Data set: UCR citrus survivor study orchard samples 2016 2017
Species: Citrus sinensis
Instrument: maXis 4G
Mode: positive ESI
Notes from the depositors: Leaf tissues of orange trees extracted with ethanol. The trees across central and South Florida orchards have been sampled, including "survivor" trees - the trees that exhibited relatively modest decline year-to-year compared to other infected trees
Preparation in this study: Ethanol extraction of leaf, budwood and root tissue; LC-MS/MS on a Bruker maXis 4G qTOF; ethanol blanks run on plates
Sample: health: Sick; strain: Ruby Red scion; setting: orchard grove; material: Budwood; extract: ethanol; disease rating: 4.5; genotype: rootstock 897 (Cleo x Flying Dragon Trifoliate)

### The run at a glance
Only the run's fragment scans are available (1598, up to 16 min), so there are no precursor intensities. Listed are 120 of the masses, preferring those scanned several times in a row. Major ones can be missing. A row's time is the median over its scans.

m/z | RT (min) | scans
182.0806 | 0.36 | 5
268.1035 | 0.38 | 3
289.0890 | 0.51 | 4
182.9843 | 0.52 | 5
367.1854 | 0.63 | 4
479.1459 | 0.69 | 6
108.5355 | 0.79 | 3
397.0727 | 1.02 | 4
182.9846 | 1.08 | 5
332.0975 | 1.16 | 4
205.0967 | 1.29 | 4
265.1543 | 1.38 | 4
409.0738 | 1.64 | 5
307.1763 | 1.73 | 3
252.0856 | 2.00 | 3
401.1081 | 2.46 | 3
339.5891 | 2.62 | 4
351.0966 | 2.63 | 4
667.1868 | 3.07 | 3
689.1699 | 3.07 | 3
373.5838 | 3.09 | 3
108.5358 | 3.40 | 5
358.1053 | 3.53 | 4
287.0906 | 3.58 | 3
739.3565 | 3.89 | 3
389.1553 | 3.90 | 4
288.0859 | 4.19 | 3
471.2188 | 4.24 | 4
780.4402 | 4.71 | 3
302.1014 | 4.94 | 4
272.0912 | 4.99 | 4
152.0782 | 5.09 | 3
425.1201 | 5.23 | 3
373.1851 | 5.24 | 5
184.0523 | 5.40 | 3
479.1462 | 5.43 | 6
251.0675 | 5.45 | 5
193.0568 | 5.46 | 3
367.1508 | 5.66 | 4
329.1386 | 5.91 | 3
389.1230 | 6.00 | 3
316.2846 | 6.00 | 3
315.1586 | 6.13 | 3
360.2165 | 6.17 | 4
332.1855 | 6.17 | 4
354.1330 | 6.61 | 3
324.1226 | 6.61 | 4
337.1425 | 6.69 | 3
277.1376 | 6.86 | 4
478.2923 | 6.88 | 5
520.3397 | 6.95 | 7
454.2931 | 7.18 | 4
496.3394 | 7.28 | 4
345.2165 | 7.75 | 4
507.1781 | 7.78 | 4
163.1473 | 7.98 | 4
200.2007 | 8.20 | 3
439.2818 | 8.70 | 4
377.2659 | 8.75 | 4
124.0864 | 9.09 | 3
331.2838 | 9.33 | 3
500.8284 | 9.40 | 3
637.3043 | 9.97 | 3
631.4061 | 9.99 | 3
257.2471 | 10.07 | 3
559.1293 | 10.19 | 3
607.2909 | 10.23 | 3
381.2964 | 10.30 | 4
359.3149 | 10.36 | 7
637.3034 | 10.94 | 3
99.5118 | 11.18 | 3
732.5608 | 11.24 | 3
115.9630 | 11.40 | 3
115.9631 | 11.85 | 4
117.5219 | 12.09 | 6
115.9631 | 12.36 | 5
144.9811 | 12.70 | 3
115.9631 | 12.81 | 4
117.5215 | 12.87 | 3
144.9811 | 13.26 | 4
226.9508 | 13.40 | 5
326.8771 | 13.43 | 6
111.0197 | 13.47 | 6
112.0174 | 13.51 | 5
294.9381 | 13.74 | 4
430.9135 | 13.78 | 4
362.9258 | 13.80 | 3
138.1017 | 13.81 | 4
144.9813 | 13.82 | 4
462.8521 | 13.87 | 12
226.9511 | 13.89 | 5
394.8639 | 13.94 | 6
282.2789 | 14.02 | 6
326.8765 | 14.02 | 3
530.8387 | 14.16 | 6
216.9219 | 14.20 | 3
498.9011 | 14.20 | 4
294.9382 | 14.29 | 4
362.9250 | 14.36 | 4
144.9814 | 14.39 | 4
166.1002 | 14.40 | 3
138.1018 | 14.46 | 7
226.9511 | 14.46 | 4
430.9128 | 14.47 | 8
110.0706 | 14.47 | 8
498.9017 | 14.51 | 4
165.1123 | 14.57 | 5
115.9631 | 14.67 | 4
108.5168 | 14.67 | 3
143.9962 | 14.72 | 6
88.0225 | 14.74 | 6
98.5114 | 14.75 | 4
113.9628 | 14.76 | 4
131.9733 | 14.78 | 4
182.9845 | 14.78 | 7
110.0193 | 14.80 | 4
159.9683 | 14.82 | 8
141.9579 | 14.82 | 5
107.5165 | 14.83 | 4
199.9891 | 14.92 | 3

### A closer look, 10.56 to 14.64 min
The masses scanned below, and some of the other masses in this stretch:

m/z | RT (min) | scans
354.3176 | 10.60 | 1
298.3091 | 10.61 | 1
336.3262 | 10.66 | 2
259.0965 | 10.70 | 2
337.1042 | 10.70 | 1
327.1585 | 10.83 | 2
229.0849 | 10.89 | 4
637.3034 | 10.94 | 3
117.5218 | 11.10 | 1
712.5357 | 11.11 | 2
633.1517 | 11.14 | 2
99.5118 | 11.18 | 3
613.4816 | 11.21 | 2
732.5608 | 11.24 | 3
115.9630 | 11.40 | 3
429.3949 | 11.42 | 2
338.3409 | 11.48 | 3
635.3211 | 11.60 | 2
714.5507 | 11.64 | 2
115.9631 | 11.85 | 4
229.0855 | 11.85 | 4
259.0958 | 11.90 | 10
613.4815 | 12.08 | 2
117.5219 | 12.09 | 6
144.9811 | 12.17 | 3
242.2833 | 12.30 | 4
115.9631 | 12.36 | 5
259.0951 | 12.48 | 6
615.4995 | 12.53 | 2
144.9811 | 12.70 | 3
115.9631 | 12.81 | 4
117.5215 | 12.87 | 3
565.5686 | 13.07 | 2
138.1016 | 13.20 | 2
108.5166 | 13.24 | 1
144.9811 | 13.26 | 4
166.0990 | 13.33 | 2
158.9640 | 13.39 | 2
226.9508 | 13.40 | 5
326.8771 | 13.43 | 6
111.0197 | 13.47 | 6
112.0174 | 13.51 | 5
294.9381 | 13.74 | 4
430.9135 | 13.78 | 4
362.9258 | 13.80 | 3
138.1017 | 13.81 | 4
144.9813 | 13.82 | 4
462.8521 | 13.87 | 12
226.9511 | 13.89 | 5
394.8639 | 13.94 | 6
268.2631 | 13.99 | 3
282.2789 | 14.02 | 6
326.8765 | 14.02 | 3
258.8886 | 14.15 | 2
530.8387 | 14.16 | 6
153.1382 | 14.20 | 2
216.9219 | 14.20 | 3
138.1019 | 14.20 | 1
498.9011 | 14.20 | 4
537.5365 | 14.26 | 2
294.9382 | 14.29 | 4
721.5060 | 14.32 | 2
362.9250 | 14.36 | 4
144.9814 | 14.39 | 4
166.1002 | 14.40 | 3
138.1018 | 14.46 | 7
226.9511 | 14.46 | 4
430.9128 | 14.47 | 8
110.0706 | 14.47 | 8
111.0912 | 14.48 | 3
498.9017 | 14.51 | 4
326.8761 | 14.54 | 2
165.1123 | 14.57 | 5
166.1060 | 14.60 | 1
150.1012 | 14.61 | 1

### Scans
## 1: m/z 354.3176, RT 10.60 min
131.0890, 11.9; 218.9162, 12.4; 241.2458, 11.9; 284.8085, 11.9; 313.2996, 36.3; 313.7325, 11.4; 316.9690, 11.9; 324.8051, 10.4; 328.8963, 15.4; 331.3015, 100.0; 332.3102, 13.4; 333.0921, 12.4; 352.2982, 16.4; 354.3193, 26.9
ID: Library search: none. Formula: undetermined.

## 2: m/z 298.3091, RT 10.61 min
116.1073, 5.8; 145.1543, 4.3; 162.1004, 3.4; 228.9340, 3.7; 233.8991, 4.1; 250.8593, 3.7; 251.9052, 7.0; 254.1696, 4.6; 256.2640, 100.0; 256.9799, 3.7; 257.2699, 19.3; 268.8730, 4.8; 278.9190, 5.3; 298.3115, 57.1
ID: Likely formula C19H39NO ([M+H]+, ion C19H40NO+). (p = 0.92). Class: Fatty Acyls. A better scan would help confirm this.
Peaks:
  298.3115 precursor
  256.2640 C16H34NO+ (loss of C3H6)
  116.1073 C6H14NO+ (loss of C13H26)

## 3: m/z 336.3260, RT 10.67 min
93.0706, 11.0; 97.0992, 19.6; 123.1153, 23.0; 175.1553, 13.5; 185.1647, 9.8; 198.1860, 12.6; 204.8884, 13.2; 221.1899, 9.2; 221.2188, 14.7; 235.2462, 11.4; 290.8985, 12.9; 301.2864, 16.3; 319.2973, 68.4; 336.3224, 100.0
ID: Tentative composition C22H42NO+.

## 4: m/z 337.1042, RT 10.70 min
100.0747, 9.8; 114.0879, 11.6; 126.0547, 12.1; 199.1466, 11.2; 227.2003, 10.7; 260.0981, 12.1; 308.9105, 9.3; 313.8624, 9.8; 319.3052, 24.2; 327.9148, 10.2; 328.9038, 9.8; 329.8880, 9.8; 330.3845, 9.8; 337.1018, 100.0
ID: Tentative composition C18H18NaO5+. A better scan would help confirm this.

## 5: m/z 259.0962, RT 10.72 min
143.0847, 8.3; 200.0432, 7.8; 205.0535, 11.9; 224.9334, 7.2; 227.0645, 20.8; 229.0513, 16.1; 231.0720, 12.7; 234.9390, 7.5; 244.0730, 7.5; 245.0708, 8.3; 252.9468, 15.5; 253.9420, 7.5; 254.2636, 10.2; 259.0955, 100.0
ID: Tentative composition C15H15O4+.

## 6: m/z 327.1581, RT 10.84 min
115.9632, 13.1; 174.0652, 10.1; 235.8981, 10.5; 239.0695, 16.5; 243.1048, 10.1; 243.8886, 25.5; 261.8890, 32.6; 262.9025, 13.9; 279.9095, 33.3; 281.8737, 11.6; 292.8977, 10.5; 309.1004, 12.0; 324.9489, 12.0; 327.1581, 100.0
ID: Tentative composition C20H23O4+. A better scan would help confirm this. Much of the strong signal is not assigned to this ion.

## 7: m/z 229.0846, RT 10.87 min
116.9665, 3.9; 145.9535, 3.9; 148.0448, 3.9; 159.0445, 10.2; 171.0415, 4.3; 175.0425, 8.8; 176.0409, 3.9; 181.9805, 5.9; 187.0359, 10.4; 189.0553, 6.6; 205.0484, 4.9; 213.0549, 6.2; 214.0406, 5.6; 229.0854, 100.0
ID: The ion is C14H13O3+. A better scan would help confirm this.

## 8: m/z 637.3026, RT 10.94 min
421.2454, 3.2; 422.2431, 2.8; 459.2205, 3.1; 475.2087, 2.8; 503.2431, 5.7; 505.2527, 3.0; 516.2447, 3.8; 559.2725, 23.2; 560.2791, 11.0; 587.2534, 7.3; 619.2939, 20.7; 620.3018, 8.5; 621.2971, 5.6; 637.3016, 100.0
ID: Tentative composition C37H41N4O6+. A better scan would help confirm this. (p = 0.82).
Peaks:
  637.3016 precursor
  619.2939 C37H39N4O5+ (loss of H2O)
  559.2725 C35H35N4O3+ (loss of C2H6O3)
  516.2447 C30H34N3O5+ (loss of C7H7NO)
  422.2431 C25H32N3O3+

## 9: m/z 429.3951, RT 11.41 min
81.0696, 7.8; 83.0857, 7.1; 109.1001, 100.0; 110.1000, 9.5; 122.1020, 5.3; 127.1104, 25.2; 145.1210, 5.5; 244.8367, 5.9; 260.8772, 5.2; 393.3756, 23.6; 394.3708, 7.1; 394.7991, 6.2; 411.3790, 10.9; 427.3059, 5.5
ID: Likely formula C26H52O4 ([M+H]+, ion C26H53O4+). (p = 0.93). Class: Fatty Acyls.
Peaks:
  411.3790 C26H51O3+ (loss of H2O)
  393.3756 C26H49O2+ (loss of 2 H2O)
  145.1210 C8H17O2+
  127.1104 C8H15O+
  109.1001 C8H13+
  83.0857 C6H11+
  81.0696 C6H9+

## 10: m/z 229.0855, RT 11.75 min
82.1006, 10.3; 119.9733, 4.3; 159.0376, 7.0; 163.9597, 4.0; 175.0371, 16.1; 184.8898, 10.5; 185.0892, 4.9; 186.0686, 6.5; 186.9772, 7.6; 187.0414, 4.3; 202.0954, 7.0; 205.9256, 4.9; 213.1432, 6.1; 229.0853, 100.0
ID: Tentative composition C14H13O3+.

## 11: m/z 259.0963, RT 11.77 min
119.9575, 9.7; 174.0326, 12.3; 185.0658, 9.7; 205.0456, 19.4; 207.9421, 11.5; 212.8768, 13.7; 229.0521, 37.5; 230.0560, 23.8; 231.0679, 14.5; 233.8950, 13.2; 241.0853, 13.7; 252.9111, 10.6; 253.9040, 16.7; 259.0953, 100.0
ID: Tentative composition C15H15O4+.

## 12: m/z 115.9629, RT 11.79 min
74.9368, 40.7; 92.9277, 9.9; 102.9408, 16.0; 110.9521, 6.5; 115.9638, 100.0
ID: Likely inorganic or metal-containing ion. A better scan would help confirm this. (p = 0.76)

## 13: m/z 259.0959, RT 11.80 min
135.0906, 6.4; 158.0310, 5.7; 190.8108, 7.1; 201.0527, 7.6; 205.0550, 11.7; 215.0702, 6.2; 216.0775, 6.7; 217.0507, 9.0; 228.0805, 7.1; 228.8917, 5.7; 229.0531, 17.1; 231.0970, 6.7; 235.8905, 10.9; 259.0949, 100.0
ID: Tentative composition C15H15O4+.

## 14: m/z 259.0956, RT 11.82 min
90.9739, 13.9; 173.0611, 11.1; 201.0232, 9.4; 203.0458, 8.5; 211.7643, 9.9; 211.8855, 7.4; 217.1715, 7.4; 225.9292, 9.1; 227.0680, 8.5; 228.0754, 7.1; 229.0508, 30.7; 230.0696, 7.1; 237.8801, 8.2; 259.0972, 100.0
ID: Tentative composition C15H15O4+.

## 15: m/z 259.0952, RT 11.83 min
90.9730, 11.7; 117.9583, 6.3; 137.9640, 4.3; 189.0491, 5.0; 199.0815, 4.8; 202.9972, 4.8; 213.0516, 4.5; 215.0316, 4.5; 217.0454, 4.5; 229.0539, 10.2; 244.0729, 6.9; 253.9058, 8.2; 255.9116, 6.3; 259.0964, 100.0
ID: The ion is C15H15O4+. A better scan would help confirm this.

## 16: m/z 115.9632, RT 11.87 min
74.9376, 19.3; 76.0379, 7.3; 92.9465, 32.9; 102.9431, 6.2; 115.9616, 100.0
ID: Likely inorganic or metal-containing ion. (p = 0.80)

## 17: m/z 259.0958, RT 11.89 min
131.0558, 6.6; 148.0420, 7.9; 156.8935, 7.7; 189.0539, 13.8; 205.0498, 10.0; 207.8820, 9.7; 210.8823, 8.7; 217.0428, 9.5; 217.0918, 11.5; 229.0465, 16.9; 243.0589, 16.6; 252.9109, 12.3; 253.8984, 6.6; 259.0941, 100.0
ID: Tentative composition C15H15O4+.

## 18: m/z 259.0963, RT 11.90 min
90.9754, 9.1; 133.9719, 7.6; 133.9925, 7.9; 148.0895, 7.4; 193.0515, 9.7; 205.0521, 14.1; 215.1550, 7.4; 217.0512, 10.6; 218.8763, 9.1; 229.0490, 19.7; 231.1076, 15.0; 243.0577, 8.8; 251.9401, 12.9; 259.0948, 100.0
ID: Tentative composition C15H15O4+.

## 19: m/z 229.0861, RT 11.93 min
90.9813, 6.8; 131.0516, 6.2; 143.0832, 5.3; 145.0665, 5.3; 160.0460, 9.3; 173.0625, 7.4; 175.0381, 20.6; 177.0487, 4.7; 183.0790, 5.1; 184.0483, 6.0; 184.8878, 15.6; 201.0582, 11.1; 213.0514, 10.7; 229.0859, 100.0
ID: The ion is C14H13O3+.

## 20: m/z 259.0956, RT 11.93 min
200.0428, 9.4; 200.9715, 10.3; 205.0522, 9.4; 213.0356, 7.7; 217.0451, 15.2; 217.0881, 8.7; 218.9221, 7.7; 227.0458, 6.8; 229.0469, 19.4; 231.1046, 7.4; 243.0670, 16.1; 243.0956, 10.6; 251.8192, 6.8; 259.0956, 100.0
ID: Likely formula C15H14O4 ([M+H]+, ion C15H15O4+).

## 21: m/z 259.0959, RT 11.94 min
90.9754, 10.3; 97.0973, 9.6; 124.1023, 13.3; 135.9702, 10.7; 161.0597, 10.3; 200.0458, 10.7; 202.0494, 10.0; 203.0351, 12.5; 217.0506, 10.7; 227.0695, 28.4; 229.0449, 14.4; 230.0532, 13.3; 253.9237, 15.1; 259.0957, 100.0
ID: Tentative composition C15H15O4+.

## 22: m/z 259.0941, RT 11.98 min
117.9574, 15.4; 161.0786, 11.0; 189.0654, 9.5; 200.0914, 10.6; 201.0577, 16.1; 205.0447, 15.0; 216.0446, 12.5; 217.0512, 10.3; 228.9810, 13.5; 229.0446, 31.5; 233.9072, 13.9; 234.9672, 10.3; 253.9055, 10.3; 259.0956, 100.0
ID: The ion is C15H15O4+. A better scan would help confirm this. Much of the strong signal is not assigned to this ion.

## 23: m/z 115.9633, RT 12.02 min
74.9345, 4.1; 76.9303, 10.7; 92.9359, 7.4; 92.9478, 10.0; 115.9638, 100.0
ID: Likely inorganic or metal-containing ion. (p = 0.80)

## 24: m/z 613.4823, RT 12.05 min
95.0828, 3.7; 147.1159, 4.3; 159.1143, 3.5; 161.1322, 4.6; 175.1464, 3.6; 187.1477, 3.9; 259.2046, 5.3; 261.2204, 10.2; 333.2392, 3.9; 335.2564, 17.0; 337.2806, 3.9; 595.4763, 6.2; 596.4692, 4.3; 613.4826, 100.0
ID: Likely formula C39H64O5 ([M+H]+, ion C39H65O5+). (p = 0.87).
Peaks:
  613.4826 precursor
  595.4763 C39H63O4+ (loss of H2O)
  335.2564 C21H35O3+
  333.2392 C21H33O3+
  261.2204 C18H29O+
  259.2046 C18H27O+
  187.1477 C14H19+
  175.1464 C13H19+
  161.1322 C12H17+
  147.1159 C11H15+

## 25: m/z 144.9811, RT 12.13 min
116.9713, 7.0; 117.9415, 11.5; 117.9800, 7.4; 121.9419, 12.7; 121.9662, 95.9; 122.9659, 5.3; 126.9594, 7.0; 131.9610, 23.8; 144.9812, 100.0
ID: Likely inorganic or metal-containing ion. (p = 0.80)

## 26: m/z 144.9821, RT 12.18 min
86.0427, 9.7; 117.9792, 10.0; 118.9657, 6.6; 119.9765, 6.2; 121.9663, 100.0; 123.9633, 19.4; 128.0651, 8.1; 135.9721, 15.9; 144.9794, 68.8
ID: Likely inorganic or metal-containing ion. (p = 0.80)

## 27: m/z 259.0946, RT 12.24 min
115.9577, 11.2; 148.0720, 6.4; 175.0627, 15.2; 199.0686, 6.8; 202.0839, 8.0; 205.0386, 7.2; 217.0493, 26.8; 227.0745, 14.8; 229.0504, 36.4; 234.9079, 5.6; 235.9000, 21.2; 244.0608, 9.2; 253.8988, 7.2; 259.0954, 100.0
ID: The ion is C15H15O4+. A better scan would help confirm this.

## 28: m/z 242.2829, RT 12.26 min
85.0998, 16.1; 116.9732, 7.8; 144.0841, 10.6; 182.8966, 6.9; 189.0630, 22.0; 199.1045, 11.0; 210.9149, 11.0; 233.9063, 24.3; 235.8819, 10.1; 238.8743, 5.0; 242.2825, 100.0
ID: Tentative composition C16H36N+.

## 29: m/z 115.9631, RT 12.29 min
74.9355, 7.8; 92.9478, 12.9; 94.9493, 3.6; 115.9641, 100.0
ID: Likely inorganic or metal-containing ion. A better scan would help confirm this. (p = 0.76)

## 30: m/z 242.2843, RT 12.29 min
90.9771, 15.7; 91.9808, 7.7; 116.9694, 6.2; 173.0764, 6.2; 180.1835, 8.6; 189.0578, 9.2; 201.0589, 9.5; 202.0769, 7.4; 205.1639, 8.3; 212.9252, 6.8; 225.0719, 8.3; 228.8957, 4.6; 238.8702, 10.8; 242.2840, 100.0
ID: Tentative composition C16H36N+.

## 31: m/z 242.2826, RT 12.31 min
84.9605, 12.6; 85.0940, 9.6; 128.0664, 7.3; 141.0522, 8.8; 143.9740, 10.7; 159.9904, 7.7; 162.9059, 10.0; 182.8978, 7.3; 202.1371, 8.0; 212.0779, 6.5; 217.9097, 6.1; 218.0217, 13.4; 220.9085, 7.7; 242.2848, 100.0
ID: Tentative composition C16H36N+. A better scan would help confirm this.

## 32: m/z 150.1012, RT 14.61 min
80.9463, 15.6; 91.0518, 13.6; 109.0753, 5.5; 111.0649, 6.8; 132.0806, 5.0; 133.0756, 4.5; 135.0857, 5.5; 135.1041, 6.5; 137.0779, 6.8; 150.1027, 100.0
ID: Tentative composition C8H12N3+. A better scan would help confirm this.

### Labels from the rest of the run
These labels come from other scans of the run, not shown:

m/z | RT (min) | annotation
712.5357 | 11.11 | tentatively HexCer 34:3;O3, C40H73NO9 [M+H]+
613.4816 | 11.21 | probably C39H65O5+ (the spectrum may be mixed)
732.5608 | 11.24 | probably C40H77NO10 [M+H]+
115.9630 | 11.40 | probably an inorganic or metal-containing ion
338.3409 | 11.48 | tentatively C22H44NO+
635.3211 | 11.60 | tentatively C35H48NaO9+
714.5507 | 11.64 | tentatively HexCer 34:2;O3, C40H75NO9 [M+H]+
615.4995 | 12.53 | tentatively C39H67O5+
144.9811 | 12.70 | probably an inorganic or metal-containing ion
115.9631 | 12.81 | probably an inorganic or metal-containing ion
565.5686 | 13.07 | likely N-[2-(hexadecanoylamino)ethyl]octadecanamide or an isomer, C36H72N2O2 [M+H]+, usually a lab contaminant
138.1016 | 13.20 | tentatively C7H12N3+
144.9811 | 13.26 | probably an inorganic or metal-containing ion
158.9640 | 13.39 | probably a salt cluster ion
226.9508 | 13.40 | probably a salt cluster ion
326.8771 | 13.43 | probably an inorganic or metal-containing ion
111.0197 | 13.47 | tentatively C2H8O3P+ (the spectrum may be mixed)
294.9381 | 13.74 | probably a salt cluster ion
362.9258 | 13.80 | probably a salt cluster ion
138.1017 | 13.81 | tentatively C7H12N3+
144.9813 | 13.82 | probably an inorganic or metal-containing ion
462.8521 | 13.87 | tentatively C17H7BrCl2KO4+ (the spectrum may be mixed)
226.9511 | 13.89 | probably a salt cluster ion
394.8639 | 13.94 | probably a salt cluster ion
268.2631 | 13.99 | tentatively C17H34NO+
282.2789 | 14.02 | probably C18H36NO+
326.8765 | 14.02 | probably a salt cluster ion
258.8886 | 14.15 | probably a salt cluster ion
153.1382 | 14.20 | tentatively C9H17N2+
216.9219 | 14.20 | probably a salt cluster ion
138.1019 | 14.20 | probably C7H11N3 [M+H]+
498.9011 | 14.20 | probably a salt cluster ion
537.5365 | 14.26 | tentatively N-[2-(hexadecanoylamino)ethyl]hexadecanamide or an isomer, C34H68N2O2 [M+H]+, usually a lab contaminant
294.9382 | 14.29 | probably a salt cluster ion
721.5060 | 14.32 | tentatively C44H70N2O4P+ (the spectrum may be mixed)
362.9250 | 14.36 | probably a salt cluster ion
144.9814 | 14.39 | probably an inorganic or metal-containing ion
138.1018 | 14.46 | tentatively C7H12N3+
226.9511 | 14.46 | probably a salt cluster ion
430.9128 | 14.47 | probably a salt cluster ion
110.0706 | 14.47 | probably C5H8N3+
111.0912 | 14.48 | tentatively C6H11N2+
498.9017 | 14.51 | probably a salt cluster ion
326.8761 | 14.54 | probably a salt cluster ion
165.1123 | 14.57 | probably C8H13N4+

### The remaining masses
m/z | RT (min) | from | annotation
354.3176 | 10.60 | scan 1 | unassigned
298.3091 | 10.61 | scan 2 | probably C19H39NO [M+H]+
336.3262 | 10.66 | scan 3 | tentatively C22H42NO+
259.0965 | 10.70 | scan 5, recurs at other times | tentatively C15H15O4+ (perhaps background, or a peak's tail)
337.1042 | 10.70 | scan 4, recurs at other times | tentatively C18H18NaO5+ (perhaps background, or a peak's tail)
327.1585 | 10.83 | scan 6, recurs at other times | tentatively C20H23O4+ (the spectrum may be mixed) (perhaps background, or a peak's tail)
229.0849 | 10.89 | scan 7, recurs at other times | probably C14H13O3+ (perhaps background, or a peak's tail)
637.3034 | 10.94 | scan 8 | tentatively C37H41N4O6+
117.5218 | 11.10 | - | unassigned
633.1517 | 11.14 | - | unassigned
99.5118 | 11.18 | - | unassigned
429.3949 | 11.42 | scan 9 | probably C26H52O4 [M+H]+
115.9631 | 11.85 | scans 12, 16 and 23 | probably an inorganic or metal-containing ion
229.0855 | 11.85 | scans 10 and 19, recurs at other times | tentatively C14H13O3+ (perhaps background, or a peak's tail)
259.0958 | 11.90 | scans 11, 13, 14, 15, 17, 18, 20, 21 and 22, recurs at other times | probably C15H14O4 [M+H]+ (perhaps background, or a peak's tail)
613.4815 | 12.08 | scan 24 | probably C39H64O5 [M+H]+
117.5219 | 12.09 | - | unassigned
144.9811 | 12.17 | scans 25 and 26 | probably an inorganic or metal-containing ion
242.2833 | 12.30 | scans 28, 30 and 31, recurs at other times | tentatively C16H36N+ (perhaps background, or a peak's tail)
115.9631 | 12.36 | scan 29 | probably an inorganic or metal-containing ion
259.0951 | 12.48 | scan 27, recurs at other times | probably C15H15O4+ (perhaps background, or a peak's tail)
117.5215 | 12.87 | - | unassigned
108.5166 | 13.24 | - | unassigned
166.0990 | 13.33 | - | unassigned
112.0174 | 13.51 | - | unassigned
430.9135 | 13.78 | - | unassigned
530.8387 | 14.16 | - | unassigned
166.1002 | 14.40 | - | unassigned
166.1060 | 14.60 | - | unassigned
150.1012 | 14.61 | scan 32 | tentatively C8H12N3+